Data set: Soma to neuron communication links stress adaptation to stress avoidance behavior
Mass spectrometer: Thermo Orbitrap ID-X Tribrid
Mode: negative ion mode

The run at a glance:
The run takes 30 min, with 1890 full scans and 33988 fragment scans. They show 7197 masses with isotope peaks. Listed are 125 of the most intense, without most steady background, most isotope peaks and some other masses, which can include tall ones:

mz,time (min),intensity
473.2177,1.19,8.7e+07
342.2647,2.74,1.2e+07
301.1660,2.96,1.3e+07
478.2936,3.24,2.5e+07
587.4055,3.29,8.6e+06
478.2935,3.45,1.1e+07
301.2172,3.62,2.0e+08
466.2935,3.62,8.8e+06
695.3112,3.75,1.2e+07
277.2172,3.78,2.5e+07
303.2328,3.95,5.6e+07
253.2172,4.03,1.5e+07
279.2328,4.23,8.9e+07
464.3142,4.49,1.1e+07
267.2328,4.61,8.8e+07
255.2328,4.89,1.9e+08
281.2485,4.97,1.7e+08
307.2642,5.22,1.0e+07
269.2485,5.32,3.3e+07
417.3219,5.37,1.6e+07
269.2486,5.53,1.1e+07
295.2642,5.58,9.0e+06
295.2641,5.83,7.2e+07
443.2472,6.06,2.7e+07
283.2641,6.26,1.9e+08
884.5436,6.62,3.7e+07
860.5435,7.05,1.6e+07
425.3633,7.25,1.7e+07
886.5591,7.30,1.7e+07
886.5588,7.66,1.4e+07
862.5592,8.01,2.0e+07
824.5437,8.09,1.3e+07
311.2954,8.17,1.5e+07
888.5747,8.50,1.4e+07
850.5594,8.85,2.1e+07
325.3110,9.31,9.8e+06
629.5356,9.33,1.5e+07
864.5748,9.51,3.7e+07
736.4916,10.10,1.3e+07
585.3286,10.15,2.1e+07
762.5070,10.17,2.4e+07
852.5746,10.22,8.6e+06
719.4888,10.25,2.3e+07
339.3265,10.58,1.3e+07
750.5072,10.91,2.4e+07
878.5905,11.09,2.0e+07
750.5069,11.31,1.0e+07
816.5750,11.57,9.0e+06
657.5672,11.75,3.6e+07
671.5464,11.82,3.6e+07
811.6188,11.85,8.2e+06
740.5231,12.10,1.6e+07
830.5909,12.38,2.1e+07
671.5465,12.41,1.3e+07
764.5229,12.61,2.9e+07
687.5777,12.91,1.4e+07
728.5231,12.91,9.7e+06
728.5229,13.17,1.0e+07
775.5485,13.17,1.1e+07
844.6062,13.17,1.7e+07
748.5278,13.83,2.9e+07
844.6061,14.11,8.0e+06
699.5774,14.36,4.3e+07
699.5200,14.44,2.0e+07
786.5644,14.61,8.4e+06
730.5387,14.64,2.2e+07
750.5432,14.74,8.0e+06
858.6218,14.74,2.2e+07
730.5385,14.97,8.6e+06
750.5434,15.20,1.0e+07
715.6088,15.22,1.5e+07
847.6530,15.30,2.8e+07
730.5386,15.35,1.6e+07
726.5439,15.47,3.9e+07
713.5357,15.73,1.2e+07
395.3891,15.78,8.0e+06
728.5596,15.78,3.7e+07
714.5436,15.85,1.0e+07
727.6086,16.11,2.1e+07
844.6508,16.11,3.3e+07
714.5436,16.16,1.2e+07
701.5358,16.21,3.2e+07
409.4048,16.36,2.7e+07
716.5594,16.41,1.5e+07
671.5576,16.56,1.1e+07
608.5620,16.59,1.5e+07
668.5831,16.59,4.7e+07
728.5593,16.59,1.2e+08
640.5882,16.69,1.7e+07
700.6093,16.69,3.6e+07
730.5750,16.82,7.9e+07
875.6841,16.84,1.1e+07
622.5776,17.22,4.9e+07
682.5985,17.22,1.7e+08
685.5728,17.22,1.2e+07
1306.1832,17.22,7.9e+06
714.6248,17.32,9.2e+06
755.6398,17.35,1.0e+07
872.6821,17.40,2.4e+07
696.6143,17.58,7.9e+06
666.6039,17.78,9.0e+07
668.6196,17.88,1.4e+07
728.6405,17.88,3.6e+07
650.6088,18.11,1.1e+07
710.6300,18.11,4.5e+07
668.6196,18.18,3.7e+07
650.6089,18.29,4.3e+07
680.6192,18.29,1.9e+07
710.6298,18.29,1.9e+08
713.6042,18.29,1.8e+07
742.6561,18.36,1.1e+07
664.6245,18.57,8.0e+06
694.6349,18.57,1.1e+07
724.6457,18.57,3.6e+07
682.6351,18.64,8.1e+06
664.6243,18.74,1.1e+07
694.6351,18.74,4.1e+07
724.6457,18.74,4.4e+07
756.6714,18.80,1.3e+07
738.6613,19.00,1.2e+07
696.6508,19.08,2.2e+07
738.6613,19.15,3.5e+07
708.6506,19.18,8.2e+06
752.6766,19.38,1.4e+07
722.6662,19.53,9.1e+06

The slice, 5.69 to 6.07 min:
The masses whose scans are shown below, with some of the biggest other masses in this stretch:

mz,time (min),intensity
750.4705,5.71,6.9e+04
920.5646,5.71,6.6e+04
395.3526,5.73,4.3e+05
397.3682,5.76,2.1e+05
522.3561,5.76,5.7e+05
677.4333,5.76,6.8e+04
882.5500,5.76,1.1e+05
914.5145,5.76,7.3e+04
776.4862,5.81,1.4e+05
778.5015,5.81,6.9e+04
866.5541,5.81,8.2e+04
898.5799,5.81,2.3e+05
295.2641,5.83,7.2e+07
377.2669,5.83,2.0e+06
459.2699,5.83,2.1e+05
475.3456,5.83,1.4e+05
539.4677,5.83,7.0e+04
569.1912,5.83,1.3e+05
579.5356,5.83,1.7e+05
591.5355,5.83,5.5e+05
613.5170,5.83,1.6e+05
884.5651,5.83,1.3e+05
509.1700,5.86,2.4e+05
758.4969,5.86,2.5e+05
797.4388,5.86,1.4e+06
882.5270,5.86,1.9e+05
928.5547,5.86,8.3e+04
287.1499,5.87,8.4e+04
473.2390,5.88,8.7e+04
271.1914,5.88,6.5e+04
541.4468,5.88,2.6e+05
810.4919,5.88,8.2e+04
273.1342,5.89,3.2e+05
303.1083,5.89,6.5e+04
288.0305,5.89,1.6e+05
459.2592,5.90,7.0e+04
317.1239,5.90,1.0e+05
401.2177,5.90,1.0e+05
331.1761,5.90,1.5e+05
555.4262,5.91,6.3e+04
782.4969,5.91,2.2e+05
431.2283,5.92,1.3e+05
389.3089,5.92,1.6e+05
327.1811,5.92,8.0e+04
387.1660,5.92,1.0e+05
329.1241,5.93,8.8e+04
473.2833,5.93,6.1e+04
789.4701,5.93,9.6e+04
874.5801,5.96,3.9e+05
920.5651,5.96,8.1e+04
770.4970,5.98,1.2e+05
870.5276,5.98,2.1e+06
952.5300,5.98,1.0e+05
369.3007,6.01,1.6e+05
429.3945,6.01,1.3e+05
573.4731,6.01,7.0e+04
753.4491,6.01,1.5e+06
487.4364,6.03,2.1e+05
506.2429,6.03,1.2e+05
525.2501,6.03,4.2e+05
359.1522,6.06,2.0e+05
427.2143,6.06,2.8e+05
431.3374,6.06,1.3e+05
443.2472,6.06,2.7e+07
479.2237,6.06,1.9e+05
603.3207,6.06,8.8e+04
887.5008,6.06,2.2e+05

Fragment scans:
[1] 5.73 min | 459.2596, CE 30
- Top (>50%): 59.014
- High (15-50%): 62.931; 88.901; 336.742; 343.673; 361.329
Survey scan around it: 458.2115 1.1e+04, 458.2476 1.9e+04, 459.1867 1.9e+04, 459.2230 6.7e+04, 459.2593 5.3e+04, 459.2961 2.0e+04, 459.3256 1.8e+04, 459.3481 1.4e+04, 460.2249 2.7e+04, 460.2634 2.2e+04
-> Best ion formula, uncertain: C23H39O9-. This ion alone may not settle the call. The spectrum may be mixed.

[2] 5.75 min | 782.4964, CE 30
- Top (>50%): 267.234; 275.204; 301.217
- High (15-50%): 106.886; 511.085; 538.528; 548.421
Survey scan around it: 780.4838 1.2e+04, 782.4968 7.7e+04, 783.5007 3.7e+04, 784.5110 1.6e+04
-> Best ion formula, uncertain: C42H73NO10P-.
Peak assignments:
- m/z 267.234 C17H31O2-
- m/z 301.217 C20H29O2-

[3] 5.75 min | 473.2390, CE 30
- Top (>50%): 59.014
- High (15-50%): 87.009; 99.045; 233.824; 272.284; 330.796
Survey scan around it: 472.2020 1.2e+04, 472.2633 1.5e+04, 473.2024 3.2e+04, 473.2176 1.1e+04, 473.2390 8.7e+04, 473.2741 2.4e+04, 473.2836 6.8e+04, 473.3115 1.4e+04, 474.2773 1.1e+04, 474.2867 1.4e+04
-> Best ion formula, uncertain: C23H37O10-. A better scan would help confirm this. The spectrum may be mixed.
Peak assignments:
- m/z 59.014 C2H3O2-
- m/z 87.009 C3H3O3-
- m/z 99.045 C5H7O2-

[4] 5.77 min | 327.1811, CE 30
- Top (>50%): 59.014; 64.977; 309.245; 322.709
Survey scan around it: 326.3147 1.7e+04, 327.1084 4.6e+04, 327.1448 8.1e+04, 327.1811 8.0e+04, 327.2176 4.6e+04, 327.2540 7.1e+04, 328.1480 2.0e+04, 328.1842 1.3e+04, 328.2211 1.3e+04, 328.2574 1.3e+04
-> Best ion formula, uncertain: C17H27O6-. The spectrum may be mixed.

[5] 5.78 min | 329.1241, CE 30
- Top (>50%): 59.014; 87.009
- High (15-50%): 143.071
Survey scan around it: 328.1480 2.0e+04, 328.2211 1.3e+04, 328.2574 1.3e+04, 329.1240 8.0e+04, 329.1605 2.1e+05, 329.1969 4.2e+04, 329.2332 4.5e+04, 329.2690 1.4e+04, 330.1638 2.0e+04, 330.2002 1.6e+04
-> Best ion formula, uncertain: C15H21O8-. A better scan would help confirm this. The spectrum may be mixed.
Peak assignments:
- m/z 59.014 C2H3O2-
- m/z 87.009 C3H3O3-
- m/z 143.071 C7H11O3-

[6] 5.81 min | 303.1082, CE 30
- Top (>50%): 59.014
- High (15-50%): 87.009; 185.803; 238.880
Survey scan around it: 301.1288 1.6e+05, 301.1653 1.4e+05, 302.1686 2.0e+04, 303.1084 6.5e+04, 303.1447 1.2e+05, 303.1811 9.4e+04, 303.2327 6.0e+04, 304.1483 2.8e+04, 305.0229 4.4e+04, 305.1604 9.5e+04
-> Ion formula C13H19O8-; adduct and structure open.
Peak assignments:
- m/z 59.014 C2H3O2-
- m/z 87.009 C3H3O3-

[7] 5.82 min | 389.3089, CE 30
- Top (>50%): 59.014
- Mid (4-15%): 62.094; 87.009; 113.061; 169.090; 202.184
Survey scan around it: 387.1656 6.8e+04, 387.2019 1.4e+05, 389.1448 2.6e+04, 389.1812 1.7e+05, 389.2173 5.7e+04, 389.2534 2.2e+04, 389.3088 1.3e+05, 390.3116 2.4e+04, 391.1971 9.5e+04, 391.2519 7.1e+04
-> Ranked ion formulas (unconfirmed): C22H45O3S- 0.25. The spectrum may be mixed.

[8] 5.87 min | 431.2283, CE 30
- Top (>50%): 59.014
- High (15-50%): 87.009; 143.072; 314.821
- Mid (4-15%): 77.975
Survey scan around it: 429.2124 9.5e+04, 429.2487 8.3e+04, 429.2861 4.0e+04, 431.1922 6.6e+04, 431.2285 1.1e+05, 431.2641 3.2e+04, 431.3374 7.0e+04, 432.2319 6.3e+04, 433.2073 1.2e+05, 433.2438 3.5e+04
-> Not annotated. The spectrum may be mixed.

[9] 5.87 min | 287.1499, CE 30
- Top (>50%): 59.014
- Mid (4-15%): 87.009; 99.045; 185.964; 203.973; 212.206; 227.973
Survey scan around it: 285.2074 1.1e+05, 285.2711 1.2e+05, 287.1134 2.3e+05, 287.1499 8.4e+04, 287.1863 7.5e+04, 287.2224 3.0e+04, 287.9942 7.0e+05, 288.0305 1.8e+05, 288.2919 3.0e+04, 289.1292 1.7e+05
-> Best ion formula, uncertain: C14H23O6-. The spectrum may be mixed.
Peak assignments:
- m/z 59.014 C2H3O2-
- m/z 87.009 C3H3O3-
- m/z 99.045 C5H7O2-

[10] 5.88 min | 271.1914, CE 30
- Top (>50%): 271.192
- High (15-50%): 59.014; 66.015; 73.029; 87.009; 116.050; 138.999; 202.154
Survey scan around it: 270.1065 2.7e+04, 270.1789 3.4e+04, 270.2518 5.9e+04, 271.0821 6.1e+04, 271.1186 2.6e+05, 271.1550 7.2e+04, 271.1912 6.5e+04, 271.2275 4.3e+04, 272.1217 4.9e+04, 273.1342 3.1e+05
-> Best ion formula, uncertain: C15H27O4-. The spectrum may be mixed.
Peak assignments:
- m/z 59.014 C2H3O2-
- m/z 73.029 C3H5O2-
- m/z 87.009 C3H3O3-
- m/z 271.192 precursor

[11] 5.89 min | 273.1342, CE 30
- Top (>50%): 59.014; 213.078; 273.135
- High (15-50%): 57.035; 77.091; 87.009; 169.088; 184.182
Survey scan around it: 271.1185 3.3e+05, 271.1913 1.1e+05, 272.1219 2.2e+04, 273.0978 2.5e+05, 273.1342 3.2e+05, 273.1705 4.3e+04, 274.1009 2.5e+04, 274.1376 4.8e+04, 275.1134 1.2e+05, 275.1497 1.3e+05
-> Ion formula C13H21O6-; adduct and structure open.
Peak assignments:
- m/z 57.035 C3H5O-
- m/z 59.014 C2H3O2-
- m/z 87.009 C3H3O3-
- m/z 169.088 C9H13O3-
- m/z 213.078 C10H13O5- (loss of C3H8O)
- m/z 273.135 precursor

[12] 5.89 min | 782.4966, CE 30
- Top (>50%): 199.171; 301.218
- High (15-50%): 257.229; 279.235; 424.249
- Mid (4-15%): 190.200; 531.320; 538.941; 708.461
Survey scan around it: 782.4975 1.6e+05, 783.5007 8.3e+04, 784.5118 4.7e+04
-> Fragments are those of a phosphatidylcholine. Mass fits PC 12:0_20:5, C40H70NO8P, as [M+CH3COO]-.
Peak assignments:
- m/z 199.171 C12H23O2-
- m/z 301.218 C20H29O2-
- m/z 424.249 C26H34NO4-
- m/z 708.461 C39H67NO8P- (loss of C3H6O2)

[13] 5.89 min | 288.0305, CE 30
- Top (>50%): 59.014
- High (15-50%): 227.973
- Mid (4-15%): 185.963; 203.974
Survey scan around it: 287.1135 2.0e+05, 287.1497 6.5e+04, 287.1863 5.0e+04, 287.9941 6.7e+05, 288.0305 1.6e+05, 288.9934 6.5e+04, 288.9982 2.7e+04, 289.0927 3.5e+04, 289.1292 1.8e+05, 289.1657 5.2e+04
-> Ranked ion formulas (unconfirmed): C11H12Cl2N3O2- 0.39. The spectrum may be mixed.

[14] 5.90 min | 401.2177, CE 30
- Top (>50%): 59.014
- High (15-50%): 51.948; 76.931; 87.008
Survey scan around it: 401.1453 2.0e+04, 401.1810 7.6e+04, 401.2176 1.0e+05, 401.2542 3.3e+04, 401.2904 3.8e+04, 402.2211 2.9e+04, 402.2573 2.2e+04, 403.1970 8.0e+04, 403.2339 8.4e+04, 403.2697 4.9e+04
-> Ion formula C20H33O8-; adduct and structure open.
Peak assignments:
- m/z 59.014 C2H3O2-
- m/z 87.008 C3H3O3-

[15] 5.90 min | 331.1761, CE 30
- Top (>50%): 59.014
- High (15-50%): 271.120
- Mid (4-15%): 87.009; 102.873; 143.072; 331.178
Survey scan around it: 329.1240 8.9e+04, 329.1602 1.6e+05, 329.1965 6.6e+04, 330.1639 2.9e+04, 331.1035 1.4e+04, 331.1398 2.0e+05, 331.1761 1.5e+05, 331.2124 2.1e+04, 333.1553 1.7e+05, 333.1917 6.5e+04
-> Ion formula C16H27O7-; adduct and structure open. A better scan would help confirm this. The spectrum may be mixed.
Peak assignments:
- m/z 59.014 C2H3O2-
- m/z 87.009 C3H3O3-
- m/z 143.072 C7H11O3-
- m/z 331.178 precursor

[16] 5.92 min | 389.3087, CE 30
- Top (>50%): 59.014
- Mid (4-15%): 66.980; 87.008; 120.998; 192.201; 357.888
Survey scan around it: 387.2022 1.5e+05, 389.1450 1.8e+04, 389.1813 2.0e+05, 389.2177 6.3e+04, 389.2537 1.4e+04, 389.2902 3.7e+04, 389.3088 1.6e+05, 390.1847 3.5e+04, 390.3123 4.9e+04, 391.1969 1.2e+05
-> Ranked ion formulas (unconfirmed): C22H45O3S- 0.15. The spectrum may be mixed.

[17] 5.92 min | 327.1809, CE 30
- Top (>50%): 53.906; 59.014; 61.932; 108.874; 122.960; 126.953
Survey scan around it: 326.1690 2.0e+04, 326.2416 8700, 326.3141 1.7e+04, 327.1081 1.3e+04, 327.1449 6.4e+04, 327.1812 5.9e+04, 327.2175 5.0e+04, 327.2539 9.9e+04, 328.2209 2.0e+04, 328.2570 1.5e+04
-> Best ion formula, uncertain: C17H27O6-. The spectrum may be mixed.

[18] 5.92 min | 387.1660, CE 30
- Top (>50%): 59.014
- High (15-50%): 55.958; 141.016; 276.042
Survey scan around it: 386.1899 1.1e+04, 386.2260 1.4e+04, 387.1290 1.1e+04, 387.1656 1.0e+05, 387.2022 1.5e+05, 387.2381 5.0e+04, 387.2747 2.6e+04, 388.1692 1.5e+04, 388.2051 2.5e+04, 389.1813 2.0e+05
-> Best ion formula, uncertain: C18H27O9-. A better scan would help confirm this. The spectrum may be mixed.
Peak assignments:
- m/z 59.014 C2H3O2-

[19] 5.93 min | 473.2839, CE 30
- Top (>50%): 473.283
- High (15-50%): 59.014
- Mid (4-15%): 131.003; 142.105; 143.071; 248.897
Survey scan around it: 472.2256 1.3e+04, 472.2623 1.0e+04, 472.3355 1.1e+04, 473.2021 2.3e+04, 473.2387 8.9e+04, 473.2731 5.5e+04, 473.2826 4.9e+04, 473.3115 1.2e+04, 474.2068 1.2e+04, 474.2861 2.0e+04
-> Unassigned. The spectrum may be mixed.

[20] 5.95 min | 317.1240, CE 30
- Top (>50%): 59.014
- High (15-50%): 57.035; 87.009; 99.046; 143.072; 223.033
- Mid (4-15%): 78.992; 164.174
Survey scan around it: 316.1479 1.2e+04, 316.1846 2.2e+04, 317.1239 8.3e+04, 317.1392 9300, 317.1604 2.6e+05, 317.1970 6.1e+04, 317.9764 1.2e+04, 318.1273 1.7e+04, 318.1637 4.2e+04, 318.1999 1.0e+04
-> Ion formula C14H21O8-; adduct and structure open.
Peak assignments:
- m/z 57.035 C3H5O-
- m/z 59.014 C2H3O2-
- m/z 87.009 C3H3O3-
- m/z 99.046 C5H7O2-
- m/z 143.072 C7H11O3-

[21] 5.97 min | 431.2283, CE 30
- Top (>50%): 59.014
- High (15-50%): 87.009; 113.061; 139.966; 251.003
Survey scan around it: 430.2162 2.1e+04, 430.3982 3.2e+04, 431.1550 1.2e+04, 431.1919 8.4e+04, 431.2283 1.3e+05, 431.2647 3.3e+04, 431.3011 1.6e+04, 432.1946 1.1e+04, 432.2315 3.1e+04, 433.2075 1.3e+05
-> Ion formula C21H35O9-; adduct and structure open. A better scan would help confirm this. The spectrum may be mixed.
Peak assignments:
- m/z 59.014 C2H3O2-
- m/z 87.009 C3H3O3-
- m/z 113.061 C6H9O2-

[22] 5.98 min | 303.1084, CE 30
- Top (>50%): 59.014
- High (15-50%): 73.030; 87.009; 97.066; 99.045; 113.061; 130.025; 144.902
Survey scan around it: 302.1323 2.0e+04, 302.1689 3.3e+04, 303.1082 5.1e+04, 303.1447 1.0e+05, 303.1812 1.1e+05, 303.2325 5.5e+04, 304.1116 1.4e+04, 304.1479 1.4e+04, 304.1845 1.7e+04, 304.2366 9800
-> Ion formula C13H19O8-; adduct and structure open.
Peak assignments:
- m/z 59.014 C2H3O2-
- m/z 73.030 C3H5O2-
- m/z 87.009 C3H3O3-
- m/z 97.066 C6H9O-
- m/z 99.045 C5H7O2-
- m/z 113.061 C6H9O2-

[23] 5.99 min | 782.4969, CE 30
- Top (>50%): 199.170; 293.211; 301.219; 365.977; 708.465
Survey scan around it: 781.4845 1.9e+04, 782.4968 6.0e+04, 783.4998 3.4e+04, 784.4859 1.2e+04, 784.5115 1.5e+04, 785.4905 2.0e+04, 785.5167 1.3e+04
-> Best ion formula, uncertain: C42H73NO10P-.

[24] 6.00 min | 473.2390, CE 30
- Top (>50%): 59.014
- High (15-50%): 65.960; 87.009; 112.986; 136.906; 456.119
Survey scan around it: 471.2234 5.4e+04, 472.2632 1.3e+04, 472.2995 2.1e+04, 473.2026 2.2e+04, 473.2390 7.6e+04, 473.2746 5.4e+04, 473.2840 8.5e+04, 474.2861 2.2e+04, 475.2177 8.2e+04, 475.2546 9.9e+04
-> Best ion formula, uncertain: C23H37O10-. A better scan would help confirm this. The spectrum may be mixed.
Peak assignments:
- m/z 59.014 C2H3O2-
- m/z 87.009 C3H3O3-

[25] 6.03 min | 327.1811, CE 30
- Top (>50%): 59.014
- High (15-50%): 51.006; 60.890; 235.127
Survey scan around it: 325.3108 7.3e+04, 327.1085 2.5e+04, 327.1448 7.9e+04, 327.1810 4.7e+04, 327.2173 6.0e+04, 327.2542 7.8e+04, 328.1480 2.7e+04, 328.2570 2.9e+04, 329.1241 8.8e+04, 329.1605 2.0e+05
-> Best ion formula, uncertain: C17H27O6-. The spectrum may be mixed.

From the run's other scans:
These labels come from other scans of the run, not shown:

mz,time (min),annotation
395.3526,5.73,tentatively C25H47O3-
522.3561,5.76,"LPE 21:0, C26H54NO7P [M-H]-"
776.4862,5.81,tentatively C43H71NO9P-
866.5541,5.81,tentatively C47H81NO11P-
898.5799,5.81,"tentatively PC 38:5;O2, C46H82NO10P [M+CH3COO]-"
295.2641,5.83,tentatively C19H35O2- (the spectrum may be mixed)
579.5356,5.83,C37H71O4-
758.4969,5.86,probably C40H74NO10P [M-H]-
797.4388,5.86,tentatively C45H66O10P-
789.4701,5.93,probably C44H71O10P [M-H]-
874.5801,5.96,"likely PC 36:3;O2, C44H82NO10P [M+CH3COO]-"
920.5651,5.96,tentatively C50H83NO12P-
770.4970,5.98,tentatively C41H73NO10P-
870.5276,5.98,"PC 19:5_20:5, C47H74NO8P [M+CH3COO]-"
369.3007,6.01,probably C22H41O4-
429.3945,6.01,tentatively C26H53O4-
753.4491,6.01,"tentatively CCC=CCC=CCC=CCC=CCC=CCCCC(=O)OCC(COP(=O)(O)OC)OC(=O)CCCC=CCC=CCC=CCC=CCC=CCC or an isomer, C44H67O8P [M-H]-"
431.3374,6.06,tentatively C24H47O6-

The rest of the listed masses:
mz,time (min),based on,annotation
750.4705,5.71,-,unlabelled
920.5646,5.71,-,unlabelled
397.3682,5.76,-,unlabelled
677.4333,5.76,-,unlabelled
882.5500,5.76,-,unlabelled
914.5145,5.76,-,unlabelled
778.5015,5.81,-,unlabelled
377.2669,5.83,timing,probably [M-H+CH3COONa]- of the molecule that gives 295.2641 (tentatively C19H36O2)
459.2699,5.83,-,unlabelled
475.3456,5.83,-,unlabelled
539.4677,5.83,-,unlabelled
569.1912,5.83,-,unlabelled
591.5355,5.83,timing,probably [2M-H]- of the molecule that gives 295.2641 (tentatively C19H36O2)
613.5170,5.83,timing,probably [2M+Na-2H]- of the molecule that gives 295.2641 (tentatively C19H36O2)
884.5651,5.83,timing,probably [M+HCOO]- of the molecule that gives 898.5799 (tentatively PC 38:5;O2)
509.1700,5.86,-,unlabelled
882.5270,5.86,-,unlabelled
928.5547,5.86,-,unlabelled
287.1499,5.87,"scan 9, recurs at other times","tentatively C14H23O6- (the spectrum may be mixed) (perhaps background, or a peak's tail)"
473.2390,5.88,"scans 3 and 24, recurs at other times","tentatively C23H37O10- (the spectrum may be mixed) (perhaps background, or a peak's tail)"
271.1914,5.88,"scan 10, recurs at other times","tentatively C15H27O4- (the spectrum may be mixed) (perhaps background, or a peak's tail)"
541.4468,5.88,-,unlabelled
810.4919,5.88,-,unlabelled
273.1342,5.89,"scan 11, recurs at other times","C13H21O6- (perhaps background, or a peak's tail)"
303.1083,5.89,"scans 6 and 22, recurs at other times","C13H19O8- (perhaps background, or a peak's tail)"
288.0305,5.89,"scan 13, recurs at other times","unlabelled (perhaps background, or a peak's tail)"
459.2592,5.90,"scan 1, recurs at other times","tentatively C23H39O9- (the spectrum may be mixed) (perhaps background, or a peak's tail)"
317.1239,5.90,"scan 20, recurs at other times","C14H21O8- (perhaps background, or a peak's tail)"
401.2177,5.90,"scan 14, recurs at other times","C20H33O8- (perhaps background, or a peak's tail)"
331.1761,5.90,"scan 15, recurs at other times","probably C16H27O7- (the spectrum may be mixed) (perhaps background, or a peak's tail)"
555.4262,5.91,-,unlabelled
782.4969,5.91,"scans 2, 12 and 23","PC 12:0_20:5, C40H70NO8P [M+CH3COO]-"
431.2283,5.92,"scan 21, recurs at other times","probably C21H35O9- (the spectrum may be mixed) (perhaps background, or a peak's tail)"
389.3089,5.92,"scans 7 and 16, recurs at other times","unlabelled (perhaps background, or a peak's tail)"
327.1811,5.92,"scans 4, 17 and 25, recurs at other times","tentatively C17H27O6- (the spectrum may be mixed) (perhaps background, or a peak's tail)"
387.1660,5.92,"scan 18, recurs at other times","tentatively C18H27O9- (the spectrum may be mixed) (perhaps background, or a peak's tail)"
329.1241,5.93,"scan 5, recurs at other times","tentatively C15H21O8- (the spectrum may be mixed) (perhaps background, or a peak's tail)"
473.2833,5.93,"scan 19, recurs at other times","unlabelled (perhaps background, or a peak's tail)"
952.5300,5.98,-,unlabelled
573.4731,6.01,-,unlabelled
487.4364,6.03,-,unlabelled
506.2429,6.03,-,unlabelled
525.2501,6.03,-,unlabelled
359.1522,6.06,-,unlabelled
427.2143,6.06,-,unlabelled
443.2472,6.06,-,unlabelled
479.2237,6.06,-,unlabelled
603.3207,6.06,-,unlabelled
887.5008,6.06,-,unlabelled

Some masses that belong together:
- At 5.81 min, 2 masses probably come from one molecule, tentatively PC 38:5;O2 (C46H82NO10P): 898.5799 [M+CH3COO]- and 884.5651 [M+HCOO]-.
- At 5.83 min, 4 masses probably come from one molecule, C19H36O2: 295.2641 [M-H]-, 377.2669 [M-H+CH3COONa]-, 591.5355 [2M-H]- and 613.5170 [2M+Na-2H]-.